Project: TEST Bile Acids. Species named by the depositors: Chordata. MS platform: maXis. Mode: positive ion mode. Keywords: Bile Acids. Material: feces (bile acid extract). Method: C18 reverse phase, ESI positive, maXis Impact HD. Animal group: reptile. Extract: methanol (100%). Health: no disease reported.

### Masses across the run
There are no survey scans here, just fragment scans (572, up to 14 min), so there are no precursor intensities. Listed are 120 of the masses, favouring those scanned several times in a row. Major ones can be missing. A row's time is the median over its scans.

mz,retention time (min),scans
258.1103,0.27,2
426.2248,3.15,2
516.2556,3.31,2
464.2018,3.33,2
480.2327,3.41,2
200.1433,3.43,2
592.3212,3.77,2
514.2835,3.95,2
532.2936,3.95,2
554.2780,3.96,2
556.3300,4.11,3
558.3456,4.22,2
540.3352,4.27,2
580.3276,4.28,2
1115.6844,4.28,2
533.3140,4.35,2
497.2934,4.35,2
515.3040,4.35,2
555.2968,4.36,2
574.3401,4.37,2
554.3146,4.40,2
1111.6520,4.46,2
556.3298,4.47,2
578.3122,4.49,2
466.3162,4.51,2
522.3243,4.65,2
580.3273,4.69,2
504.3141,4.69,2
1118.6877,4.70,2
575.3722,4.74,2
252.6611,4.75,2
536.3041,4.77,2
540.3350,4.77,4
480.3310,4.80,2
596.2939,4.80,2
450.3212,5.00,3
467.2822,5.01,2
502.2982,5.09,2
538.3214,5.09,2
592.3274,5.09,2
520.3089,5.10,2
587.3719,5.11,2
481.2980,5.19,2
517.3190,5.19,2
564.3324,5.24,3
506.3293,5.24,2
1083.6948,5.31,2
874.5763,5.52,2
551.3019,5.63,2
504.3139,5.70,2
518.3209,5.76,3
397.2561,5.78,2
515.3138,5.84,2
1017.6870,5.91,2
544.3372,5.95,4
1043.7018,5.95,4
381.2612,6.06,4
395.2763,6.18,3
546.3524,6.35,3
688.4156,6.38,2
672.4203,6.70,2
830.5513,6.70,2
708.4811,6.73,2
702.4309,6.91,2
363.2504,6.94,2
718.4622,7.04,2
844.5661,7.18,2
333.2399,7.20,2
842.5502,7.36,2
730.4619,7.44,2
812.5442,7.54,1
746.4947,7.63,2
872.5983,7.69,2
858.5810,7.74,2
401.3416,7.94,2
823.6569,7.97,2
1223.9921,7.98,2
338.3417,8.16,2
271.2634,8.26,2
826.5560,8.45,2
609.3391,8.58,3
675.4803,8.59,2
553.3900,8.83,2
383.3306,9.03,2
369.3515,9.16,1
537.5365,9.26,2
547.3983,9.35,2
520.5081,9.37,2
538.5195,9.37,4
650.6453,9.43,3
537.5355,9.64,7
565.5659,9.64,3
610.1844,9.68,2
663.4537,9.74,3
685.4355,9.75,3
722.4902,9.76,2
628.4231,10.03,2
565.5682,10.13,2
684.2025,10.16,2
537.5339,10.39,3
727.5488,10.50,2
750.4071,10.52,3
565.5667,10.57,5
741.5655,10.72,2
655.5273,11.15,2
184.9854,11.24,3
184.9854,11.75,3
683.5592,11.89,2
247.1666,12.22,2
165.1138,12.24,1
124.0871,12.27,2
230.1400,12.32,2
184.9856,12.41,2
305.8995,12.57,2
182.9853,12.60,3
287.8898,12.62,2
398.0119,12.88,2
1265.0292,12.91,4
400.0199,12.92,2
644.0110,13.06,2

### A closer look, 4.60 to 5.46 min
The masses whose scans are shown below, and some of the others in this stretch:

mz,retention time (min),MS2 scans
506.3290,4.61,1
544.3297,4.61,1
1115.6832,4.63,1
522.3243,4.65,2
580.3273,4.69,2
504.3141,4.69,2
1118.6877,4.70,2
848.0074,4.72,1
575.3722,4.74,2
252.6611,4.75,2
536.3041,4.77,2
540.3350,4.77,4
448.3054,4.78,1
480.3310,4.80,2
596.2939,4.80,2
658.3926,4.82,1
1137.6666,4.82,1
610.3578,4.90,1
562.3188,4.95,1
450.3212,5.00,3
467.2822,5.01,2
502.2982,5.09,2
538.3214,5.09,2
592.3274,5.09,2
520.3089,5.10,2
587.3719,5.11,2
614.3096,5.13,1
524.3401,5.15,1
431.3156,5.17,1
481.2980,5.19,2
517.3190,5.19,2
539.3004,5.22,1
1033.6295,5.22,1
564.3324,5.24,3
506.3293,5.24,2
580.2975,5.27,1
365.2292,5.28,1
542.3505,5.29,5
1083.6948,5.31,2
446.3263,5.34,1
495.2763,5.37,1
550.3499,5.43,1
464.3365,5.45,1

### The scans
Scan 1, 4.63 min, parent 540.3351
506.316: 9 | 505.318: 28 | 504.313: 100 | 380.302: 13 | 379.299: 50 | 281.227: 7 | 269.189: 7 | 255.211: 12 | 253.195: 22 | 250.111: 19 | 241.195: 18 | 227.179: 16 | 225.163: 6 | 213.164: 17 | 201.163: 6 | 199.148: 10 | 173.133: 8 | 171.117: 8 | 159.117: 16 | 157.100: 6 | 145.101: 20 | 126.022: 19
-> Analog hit: (((3a,7a,14a)-3,7,14-trihydroxy-24-oxocholan-24-yl)amino)ethanesulfonic acid | CC(CCC(=O)NCCS(=O)(=O)O)C1CCC2(O)C3C(O)CC4CC(O)CCC4(C)C3CCC12C | [M+H-H2O]+ | delta +42.0470 | +C3H6. Ion formula C29H50NO6S+. Treat the relationship as a lead only.
Assigned peaks:
- 126.022 = C2H8NO3S+
- 145.101 = C11H13+
- 157.100 = C12H13+
- 159.117 = C12H15+
- 171.117 = C13H15+
- 173.133 = C13H17+
- 199.148 = C15H19+
- 201.163 = C15H21+
- 213.164 = C16H21+
- 225.163 = C17H21+
- 227.179 = C17H23+
- 241.195 = C18H25+
- 250.111 = C10H20NO4S+
- 253.195 = C19H25+
- 255.211 = C19H27+
- 269.189 = C19H25O+
- 281.227 = C21H29+
- 379.299 = C27H39O+
- 504.313 = C29H46NO4S+

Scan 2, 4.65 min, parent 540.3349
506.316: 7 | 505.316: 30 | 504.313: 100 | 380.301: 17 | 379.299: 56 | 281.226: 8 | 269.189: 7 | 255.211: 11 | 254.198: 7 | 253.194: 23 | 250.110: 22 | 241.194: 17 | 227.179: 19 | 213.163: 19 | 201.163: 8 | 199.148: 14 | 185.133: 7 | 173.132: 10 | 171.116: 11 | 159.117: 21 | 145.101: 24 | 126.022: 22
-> The ion is C29H50NO6S+.
Assigned peaks:
- 126.022 = C2H8NO3S+
- 145.101 = C11H13+
- 159.117 = C12H15+
- 171.116 = C13H15+
- 173.132 = C13H17+
- 185.133 = C14H17+
- 199.148 = C15H19+
- 201.163 = C15H21+
- 227.179 = C17H23+
- 241.194 = C18H25+
- 250.110 = C10H20NO4S+
- 253.194 = C19H25+
- 255.211 = C19H27+
- 281.226 = C21H29+
- 379.299 = C27H39O+
- 504.313 = C29H46NO4S+

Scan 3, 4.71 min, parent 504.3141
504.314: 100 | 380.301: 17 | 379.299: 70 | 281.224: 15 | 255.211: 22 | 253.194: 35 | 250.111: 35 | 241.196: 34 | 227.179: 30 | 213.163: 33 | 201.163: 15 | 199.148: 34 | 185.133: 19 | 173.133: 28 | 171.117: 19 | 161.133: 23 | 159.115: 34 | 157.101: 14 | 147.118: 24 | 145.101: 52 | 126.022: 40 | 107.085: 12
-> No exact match. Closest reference: FA 22:6 amide of taurine ([M+H]+ 436.2516), shifted by +68.0626 (+C5H8). Likely C29H45NO4S, observed as [M+H]+. The link is tentative.
Assigned peaks:
- 107.085 = C8H11+
- 126.022 = C2H8NO3S+
- 145.101 = C11H13+
- 157.101 = C12H13+
- 161.133 = C12H17+
- 171.117 = C13H15+
- 173.133 = C13H17+
- 185.133 = C14H17+
- 199.148 = C15H19+
- 201.163 = C15H21+
- 213.163 = C16H21+
- 227.179 = C17H23+
- 255.211 = C19H27+
- 379.299 = C27H39O+
- 504.314 = C29H46NO4S+ (precursor)

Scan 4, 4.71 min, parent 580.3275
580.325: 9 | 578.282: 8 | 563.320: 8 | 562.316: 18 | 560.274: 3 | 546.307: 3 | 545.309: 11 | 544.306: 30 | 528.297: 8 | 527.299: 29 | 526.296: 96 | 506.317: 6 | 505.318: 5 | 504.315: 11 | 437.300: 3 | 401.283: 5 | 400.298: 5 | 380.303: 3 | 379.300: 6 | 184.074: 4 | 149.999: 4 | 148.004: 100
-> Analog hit: (((3a,7a,14a)-3,7,14-trihydroxy-24-oxocholan-24-yl)amino)ethanesulfonic acid | CC(CCC(=O)NCCS(=O)(=O)O)C1CCC2(O)C3C(O)CC4CC(O)CCC4(C)C3CCC12C | [M+Na]+ | delta +42.0470 | +C3H6. Formula C29H51NO7S, [M+Na]+.
Assigned peaks:
- 401.283 = C24H42NaOS+
- 504.315 = C29H46NO4S+
- 562.316 = C29H49NNaO6S+
- 580.325 = C29H51NNaO7S+ (precursor)

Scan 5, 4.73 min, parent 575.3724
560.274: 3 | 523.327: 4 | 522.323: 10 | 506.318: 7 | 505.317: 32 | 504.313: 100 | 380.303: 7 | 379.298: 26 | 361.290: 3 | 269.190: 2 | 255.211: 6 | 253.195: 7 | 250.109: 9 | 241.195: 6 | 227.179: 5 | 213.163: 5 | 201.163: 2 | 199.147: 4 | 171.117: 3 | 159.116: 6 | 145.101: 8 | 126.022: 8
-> Elutes with scan 4, and the two masses fit one molecule, C29H51NO7S, as [M+Na]+ there and [M+NH4]+ here. The ion is then C29H55N2O7S+.
Assigned peaks:
- 126.022 = C2H8NO3S+
- 145.101 = C11H13+
- 159.116 = C12H15+
- 227.179 = C17H23+
- 241.195 = C18H25+
- 253.195 = C19H25+
- 255.211 = C19H27+
- 504.313 = C29H46NO4S+
Candidates for C29H51NO7S [M+NH4]+, with the chance of each:
- CC(CCCC(C)C1CCC2C3C(O)CC4CC(O)CCC4(C)C3CC(O)C12C)C(=O)NCCS(=O)(=O)O (0.47)
- other (0.53)

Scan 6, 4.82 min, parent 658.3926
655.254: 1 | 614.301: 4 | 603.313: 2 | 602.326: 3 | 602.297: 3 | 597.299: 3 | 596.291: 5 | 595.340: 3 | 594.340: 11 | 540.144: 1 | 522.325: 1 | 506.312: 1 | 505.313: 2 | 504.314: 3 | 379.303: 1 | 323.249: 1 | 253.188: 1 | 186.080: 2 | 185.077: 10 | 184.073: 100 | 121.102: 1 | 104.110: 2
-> [M]+ of C30H61NO12P; a weak lead is CCCCCCCCCCCCCCCC(=O)OC(COC1OC(CO)C(O)C(O)C1O)COP(=O)(O)OCC[N+](C)(C)C or something close to it.
Assigned peaks:
- 594.340 = C28H53NO10P+

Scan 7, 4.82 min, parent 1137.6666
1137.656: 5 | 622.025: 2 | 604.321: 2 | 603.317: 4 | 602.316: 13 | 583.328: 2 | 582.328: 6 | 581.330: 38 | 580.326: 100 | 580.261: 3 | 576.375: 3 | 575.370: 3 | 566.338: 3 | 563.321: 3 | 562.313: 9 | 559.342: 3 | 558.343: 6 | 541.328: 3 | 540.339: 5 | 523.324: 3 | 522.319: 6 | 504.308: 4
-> Tentative composition C58H102N2NaO14S2+. Some main peaks are unassigned, so the spectrum may be mixed.

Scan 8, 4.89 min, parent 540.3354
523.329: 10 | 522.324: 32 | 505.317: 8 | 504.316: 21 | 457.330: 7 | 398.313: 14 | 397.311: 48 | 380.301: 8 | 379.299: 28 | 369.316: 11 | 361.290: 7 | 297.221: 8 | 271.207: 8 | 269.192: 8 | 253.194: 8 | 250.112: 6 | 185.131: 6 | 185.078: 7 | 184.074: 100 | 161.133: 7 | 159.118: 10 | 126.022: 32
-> Formula only (level 4): ion C29H50NO6S+; adduct uncertain.
Assigned peaks:
- 126.022 = C2H8NO3S+
- 161.133 = C12H17+
- 253.194 = C19H25+
- 297.221 = C21H29O+
- 361.290 = C27H37+
- 369.316 = C26H41O+
- 379.299 = C27H39O+
- 397.311 = C27H41O2+
- 457.330 = C29H45O4+
- 504.316 = C29H46NO4S+
- 522.324 = C29H48NO5S+

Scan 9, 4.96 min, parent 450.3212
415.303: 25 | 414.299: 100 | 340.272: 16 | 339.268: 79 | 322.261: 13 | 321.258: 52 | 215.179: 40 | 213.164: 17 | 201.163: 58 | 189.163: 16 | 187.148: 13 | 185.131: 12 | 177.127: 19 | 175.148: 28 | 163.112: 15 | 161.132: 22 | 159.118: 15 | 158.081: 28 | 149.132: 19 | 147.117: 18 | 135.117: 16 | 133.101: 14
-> C26H43NO5, seen as [M+H]+. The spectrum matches Glycoursodeoxycholic acid, C12C(O)CC3CC(O)CCC3(C)C1CCC1(C)C(C(C)CCC(=O)NCC(=O)O)CCC21 (MSI level 2). Ambiguous: glycodeoxycholic acid (CC(CCC(=O)NCC(=O)O)C1CCC2C3CCC4CC(O)CCC4(C)C3CC(O)C12C) fits too.
Assigned peaks:
- 133.101 = C10H13+
- 135.117 = C10H15+
- 147.117 = C11H15+
- 149.132 = C11H17+
- 158.081 = C7H12NO3+
- 161.132 = C12H17+
- 163.112 = C11H15O+
- 175.148 = C13H19+
- 177.127 = C12H17O+
- 187.148 = C14H19+
- 189.163 = C14H21+
- 201.163 = C15H21+
- 213.164 = C16H21+
- 215.179 = C16H23+
- 321.258 = C24H33+
- 339.268 = C24H35O+
- 414.299 = C26H40NO3+

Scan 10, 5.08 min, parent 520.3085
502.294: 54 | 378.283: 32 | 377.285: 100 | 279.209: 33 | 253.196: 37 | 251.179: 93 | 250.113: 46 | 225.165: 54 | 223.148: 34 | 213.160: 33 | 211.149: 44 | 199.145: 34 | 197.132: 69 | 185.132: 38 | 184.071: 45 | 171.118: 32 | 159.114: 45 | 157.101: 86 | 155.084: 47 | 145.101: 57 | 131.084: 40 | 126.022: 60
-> Small ions: 157.101 C12H13+, 145.101 C11H13+.

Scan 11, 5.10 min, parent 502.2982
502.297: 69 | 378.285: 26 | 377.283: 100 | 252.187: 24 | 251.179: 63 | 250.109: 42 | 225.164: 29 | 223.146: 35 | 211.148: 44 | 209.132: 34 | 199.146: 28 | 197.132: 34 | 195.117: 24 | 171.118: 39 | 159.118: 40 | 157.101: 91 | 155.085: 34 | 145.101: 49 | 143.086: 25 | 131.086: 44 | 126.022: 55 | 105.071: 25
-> The ion is C29H44NO4S+. This ion alone may not settle the call.
Assigned peaks:
- 126.022 = C2H8NO3S+
- 131.086 = C10H11+
- 143.086 = C11H11+
- 145.101 = C11H13+
- 155.085 = C12H11+
- 157.101 = C12H13+
- 171.118 = C13H15+
- 195.117 = C15H15+
- 197.132 = C15H17+
- 209.132 = C16H17+
- 211.148 = C16H19+
- 225.164 = C17H21+
- 251.179 = C19H23+
- 252.187 = C19H24+•
- 377.283 = C27H37O+
- 502.297 = C29H44NO4S+ (precursor)

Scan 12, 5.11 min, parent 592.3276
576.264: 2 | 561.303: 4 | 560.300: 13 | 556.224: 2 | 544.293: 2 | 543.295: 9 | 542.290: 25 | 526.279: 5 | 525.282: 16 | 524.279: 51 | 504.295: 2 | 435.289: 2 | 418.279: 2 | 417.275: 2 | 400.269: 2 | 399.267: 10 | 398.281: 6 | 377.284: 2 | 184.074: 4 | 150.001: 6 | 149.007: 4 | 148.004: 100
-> The ion is C30H51NNaO7S+. This ion alone may not settle the call.
Assigned peaks:
- 526.279 = C25H45NNaO7S+
- 560.300 = C29H47NNaO6S+

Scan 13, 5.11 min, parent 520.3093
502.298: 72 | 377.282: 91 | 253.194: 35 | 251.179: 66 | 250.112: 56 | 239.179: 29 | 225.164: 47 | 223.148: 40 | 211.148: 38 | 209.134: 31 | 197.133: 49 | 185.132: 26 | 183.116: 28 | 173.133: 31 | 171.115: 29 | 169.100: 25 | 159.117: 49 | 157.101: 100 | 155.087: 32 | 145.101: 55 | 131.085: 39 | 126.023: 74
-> The ion is C29H46NO5S+. This scan alone may not settle the call.
Assigned peaks:
- 126.023 = C2H8NO3S+
- 131.085 = C10H11+
- 145.101 = C11H13+
- 157.101 = C12H13+
- 159.117 = C12H15+
- 173.133 = C13H17+
- 183.116 = C14H15+
- 185.132 = C14H17+
- 197.133 = C15H17+
- 211.148 = C16H19+
- 223.148 = C17H19+
- 225.164 = C17H21+
- 239.179 = C18H23+
- 250.112 = C10H20NO4S+
- 251.179 = C19H23+
- 253.194 = C19H25+
- 377.282 = C27H37O+
- 502.298 = C29H44NO4S+

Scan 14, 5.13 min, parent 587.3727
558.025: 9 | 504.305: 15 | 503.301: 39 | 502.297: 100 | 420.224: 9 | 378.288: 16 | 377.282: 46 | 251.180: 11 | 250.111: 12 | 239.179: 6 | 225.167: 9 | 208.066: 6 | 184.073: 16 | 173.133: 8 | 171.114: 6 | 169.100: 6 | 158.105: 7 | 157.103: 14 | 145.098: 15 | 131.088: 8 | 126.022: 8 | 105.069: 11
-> Small ions: 145.098 C6H13N2O2+, 105.069 C8H9+.

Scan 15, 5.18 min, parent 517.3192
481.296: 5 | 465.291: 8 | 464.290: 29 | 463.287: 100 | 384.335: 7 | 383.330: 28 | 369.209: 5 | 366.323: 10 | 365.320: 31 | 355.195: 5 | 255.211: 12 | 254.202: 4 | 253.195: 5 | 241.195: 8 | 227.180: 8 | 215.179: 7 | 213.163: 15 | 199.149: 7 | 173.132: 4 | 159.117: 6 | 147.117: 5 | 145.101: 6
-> C27H49O7S+; most likely C27H48O7S as [M+H]+. No structure assigned.
Assigned peaks:
- 145.101 = C11H13+
- 147.117 = C11H15+
- 159.117 = C12H15+
- 173.132 = C13H17+
- 199.149 = C15H19+
- 213.163 = C16H21+
- 215.179 = C16H23+
- 227.180 = C17H23+
- 241.195 = C18H25+
- 253.195 = C19H25+
- 255.211 = C19H27+
- 355.195 = C19H31O4S+
- 369.209 = C20H33O4S+
- 463.287 = C27H43O4S+
Candidates for C27H48O7S [M+H]+, with the chance of each:
- CC(CCCC(C)C1CCC2C3C(O)CC4CC(O)CCC4(C)C3CC(O)C12C)COS(=O)(=O)O (in silico) (0.13)
- other (0.87)

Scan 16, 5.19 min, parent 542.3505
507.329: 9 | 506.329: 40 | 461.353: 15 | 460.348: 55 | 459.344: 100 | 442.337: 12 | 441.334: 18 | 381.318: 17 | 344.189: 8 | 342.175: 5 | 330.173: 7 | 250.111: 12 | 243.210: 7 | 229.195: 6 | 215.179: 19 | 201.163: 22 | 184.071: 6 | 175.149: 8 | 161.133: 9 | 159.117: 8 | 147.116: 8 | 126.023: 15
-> Tentative composition C29H52NO6S+.

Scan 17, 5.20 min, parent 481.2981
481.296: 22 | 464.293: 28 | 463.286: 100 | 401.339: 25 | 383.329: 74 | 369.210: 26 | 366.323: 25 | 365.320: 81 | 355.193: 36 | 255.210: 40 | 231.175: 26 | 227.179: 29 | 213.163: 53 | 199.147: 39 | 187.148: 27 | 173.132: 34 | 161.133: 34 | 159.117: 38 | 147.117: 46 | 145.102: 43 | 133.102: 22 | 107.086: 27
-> Comes out with scan 15, and together they fit one molecule, C27H48O7S, as [M+H]+ there and [M+H-2H2O]+ here. That would make the ion C27H45O5S+.
Assigned peaks:
- 107.086 = C8H11+
- 133.102 = C10H13+
- 145.102 = C11H13+
- 147.117 = C11H15+
- 159.117 = C12H15+
- 161.133 = C12H17+
- 173.132 = C13H17+
- 187.148 = C14H19+
- 213.163 = C16H21+
- 227.179 = C17H23+
- 255.210 = C19H27+
- 383.329 = C27H43O+
- 463.286 = C27H43O4S+
- 481.296 = C27H45O5S+ (precursor)

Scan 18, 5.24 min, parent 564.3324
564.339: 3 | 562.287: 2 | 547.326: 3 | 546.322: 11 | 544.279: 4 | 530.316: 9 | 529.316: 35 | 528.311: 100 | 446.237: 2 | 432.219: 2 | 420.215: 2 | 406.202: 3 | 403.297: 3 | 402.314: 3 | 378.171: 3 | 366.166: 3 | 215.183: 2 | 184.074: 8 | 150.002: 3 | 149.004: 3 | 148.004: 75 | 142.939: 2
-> C29H51NNaO6S+; most likely C29H51NO6S as [M+Na]+. No structure assigned.
Assigned peaks:
- 546.322 = C29H49NNaO5S+
- 564.339 = C29H51NNaO6S+ (precursor)

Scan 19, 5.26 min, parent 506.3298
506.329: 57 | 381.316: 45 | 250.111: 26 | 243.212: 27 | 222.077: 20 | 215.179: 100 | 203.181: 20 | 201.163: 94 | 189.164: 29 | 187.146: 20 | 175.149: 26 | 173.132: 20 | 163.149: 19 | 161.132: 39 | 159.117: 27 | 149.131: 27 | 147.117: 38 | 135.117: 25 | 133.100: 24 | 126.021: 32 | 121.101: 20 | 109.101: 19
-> The ion is C29H48NO4S+.
Assigned peaks:
- 109.101 = C8H13+
- 121.101 = C9H13+
- 126.021 = C2H8NO3S+
- 135.117 = C10H15+
- 147.117 = C11H15+
- 159.117 = C12H15+
- 161.132 = C12H17+
- 163.149 = C12H19+
- 173.132 = C13H17+
- 175.149 = C13H19+
- 189.164 = C14H21+
- 201.163 = C15H21+
- 215.179 = C16H23+
- 222.077 = C11H12NO4+
- 250.111 = C10H20NO4S+
- 381.316 = C27H41O+
- 506.329 = C29H48NO4S+ (precursor)

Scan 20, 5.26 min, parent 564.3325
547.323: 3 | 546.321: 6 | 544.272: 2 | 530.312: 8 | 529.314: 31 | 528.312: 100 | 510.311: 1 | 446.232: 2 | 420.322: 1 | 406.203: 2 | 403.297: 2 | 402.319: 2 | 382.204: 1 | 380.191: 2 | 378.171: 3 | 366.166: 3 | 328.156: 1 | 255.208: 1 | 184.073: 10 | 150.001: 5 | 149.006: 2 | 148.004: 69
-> C29H51NNaO6S+; most likely C29H51NO6S as [M+Na]+. No structure assigned.
Assigned peaks:
- 148.004 = C2H7NNaO3S+
- 546.321 = C29H49NNaO5S+

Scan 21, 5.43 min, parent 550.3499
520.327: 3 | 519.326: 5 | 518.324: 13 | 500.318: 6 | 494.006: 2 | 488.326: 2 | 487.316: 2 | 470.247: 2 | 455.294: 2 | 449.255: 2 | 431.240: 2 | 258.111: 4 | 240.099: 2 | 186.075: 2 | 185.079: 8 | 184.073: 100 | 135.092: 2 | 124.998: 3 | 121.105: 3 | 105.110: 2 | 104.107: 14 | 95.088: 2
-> Likely the lipid PC 19:1 (C27H52NO8P, [M+H]+).
Assigned peaks:
- 104.107 = C5H14NO+
- 518.324 = C26H49NO7P+

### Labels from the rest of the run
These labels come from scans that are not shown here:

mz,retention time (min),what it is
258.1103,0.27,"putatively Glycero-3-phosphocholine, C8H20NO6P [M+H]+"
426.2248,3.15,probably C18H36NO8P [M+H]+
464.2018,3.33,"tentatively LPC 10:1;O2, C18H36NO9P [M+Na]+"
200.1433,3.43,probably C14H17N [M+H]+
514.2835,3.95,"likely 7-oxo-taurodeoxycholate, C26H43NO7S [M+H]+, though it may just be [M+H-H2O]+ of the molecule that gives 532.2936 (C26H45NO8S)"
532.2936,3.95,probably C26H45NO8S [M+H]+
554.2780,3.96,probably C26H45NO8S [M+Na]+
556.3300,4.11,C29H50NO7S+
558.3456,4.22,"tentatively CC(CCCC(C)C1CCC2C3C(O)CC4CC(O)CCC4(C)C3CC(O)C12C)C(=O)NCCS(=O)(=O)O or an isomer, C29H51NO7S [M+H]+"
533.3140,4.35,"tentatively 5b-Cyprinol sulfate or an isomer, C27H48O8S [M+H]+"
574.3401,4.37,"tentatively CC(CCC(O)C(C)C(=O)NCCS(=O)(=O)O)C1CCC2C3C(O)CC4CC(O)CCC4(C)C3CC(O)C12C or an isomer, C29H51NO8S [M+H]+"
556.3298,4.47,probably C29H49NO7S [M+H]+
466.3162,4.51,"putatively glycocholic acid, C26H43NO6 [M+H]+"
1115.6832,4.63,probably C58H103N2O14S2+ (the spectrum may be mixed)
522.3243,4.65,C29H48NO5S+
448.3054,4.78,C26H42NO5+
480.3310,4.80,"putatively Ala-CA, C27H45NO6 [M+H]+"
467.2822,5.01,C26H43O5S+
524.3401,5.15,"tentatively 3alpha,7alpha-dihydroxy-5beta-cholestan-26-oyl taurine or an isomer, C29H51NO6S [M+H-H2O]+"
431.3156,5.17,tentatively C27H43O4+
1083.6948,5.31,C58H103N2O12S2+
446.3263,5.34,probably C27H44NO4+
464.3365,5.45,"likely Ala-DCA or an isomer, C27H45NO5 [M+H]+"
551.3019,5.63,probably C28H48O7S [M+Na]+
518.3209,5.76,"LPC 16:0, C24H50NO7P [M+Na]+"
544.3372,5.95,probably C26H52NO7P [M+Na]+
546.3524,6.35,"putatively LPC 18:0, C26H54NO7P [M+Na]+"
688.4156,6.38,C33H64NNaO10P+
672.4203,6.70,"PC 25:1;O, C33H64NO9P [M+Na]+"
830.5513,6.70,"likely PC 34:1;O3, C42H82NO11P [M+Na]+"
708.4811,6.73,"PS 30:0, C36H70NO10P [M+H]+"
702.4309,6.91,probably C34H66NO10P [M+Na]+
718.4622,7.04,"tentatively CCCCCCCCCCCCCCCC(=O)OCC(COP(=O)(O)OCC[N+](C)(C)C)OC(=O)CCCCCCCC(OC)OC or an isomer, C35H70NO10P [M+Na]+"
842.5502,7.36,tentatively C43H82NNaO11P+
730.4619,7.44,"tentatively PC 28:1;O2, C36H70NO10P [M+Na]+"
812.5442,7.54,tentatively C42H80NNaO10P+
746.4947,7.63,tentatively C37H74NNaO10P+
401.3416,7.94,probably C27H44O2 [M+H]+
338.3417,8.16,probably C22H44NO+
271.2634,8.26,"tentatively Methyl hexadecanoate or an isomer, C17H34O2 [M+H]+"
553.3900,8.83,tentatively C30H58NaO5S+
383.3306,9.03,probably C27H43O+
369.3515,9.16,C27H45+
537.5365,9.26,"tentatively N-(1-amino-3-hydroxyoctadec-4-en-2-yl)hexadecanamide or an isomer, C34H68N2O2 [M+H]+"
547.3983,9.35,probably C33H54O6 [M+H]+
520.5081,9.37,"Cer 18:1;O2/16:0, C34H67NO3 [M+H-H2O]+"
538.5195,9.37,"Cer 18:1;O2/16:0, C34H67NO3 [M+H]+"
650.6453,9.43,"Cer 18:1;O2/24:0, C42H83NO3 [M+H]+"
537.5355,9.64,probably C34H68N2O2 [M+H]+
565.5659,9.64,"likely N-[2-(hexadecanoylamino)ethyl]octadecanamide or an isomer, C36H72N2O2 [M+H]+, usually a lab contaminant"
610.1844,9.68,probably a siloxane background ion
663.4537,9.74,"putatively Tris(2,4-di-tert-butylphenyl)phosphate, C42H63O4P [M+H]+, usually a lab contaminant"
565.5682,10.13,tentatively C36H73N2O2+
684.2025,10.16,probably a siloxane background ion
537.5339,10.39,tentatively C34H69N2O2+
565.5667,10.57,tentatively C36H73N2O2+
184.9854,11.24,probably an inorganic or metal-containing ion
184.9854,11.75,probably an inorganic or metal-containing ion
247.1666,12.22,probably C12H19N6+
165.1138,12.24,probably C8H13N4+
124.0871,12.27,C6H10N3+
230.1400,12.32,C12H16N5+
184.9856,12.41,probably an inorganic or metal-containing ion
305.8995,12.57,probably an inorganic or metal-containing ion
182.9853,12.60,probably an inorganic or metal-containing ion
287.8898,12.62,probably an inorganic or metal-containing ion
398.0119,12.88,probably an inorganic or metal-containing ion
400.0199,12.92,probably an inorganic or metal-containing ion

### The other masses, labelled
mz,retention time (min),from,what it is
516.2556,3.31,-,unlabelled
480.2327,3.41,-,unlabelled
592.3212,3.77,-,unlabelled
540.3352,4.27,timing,probably [M+H-H2O]+ of the molecule that gives 558.3456 (C29H51NO7S)
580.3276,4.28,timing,probably [M+Na]+ of the molecule that gives 558.3456 (C29H51NO7S)
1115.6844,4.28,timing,probably [2M+H]+ of the molecule that gives 558.3456 (C29H51NO7S)
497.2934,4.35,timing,probably [M+H-2H2O]+ of the molecule that gives 533.3140 (tentatively 5b-Cyprinol sulfate or an isomer)
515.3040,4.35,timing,probably [M+H-H2O]+ of the molecule that gives 533.3140 (tentatively 5b-Cyprinol sulfate or an isomer)
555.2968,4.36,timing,probably [M+Na]+ of the molecule that gives 533.3140 (tentatively 5b-Cyprinol sulfate or an isomer)
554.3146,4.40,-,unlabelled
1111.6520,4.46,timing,probably [2M+H]+ of the molecule that gives 556.3298 (C29H49NO7S)
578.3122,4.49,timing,probably [M+Na]+ of the molecule that gives 556.3298 (C29H49NO7S)
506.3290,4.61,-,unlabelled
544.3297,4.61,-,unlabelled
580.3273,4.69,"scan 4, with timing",probably [M+Na]+ of the molecule that gives 575.3722 (C29H51NO7S)
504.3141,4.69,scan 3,probably C29H45NO4S [M+H]+
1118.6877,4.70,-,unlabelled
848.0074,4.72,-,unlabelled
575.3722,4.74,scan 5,probably C29H51NO7S [M+NH4]+
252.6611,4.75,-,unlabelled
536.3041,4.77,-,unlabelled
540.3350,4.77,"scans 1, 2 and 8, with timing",probably [M+H-H2O]+ of the molecule that gives 575.3722 (C29H51NO7S)
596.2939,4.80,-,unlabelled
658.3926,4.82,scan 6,"tentatively CCCCCCCCCCCCCCCC(=O)OC(COC1OC(CO)C(O)C(O)C1O)COP(=O)(O)OCC[N+](C)(C)C or an isomer, C30H61NO12P [M]+"
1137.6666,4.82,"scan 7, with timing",probably [2M+Na]+ of the molecule that gives 575.3722 (C29H51NO7S)
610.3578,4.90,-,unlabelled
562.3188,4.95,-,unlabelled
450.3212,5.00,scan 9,"putatively Glycoursodeoxycholic acid or an isomer, C26H43NO5 [M+H]+"
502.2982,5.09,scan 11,probably C29H44NO4S+
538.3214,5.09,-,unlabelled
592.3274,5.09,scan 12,probably C30H51NNaO7S+
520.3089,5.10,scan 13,probably C29H46NO5S+
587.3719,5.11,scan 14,unlabelled
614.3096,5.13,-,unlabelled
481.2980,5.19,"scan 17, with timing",probably [M+H-2H2O]+ of the molecule that gives 517.3190 (C27H48O7S)
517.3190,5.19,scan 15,probably C27H48O7S [M+H]+
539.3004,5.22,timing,probably [M+Na]+ of the molecule that gives 517.3190 (C27H48O7S)
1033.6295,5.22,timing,probably [2M+H]+ of the molecule that gives 517.3190 (C27H48O7S)
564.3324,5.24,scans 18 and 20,probably C29H51NO6S [M+Na]+
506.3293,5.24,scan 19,C29H48NO4S+
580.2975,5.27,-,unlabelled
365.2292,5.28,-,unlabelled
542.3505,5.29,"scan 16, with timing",probably [M+H]+ of the molecule that gives 564.3324 (C29H51NO6S)
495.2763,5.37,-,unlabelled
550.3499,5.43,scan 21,"likely PC 19:1, C27H52NO8P [M+H]+"
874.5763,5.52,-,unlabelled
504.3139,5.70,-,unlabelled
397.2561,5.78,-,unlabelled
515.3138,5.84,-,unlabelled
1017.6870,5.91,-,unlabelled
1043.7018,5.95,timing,probably [2M+H]+ of the molecule that gives 544.3372 (C26H52NO7P)
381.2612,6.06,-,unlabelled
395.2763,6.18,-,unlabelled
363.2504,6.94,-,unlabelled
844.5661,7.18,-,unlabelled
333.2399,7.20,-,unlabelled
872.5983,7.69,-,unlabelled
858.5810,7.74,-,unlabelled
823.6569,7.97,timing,probably [2M+Na]+ of the molecule that gives 401.3416 (C27H44O2)
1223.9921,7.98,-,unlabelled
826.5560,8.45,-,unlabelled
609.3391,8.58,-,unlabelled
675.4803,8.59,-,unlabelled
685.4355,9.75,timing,"probably [M+Na]+ of the molecule that gives 663.4537 (putatively Tris(2,4-di-tert-butylphenyl)phosphate), usually a lab contaminant"
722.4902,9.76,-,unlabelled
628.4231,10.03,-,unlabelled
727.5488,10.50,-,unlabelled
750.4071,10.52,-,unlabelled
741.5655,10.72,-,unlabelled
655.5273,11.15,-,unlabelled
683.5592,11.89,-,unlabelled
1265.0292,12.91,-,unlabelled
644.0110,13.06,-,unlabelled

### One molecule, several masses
- At 4.22 min, 4 masses probably come from one molecule, tentatively CC(CCCC(C)C1CCC2C3C(O)CC4CC(O)CCC4(C)C3CC(O)C12C)C(=O)NCCS(=O)(=O)O or an isomer (C29H51NO7S): 558.3456 [M+H]+, 580.3276 [M+Na]+, 540.3352 [M+H-H2O]+ and 1115.6844 [2M+H]+.
- At 4.35 min, 4 masses probably come from one molecule, tentatively 5b-Cyprinol sulfate or an isomer (C27H48O8S): 533.3140 [M+H]+, 555.2968 [M+Na]+, 515.3040 [M+H-H2O]+ and 497.2934 [M+H-2H2O]+.
- At 4.47 min, 3 masses probably come from one molecule, C29H49NO7S: 556.3298 [M+H]+, 578.3122 [M+Na]+ and 1111.6520 [2M+H]+.
- At 4.74 min, 4 masses probably come from one molecule, C29H51NO7S: 575.3722 [M+NH4]+, 580.3273 [M+Na]+, 540.3350 [M+H-H2O]+ and 1137.6666 [2M+Na]+.
- At 5.19 min, 4 masses probably come from one molecule, C27H48O7S: 517.3190 [M+H]+, 539.3004 [M+Na]+, 481.2980 [M+H-2H2O]+ and 1033.6295 [2M+H]+.
- At 5.24 min, 2 masses probably come from one molecule, C29H51NO6S: 564.3324 [M+Na]+ and 542.3505 [M+H]+.
- At 5.95 min, 2 masses probably come from one molecule, C26H52NO7P: 544.3372 [M+Na]+ and 1043.7018 [2M+H]+.
- At 7.94 min, 2 masses probably come from one molecule, C27H44O2: 401.3416 [M+H]+ and 823.6569 [2M+Na]+.
- At 9.74 min, 2 masses probably come from one molecule, putatively Tris(2,4-di-tert-butylphenyl)phosphate (C42H63O4P), usually a lab contaminant: 663.4537 [M+H]+ and 685.4355 [M+Na]+.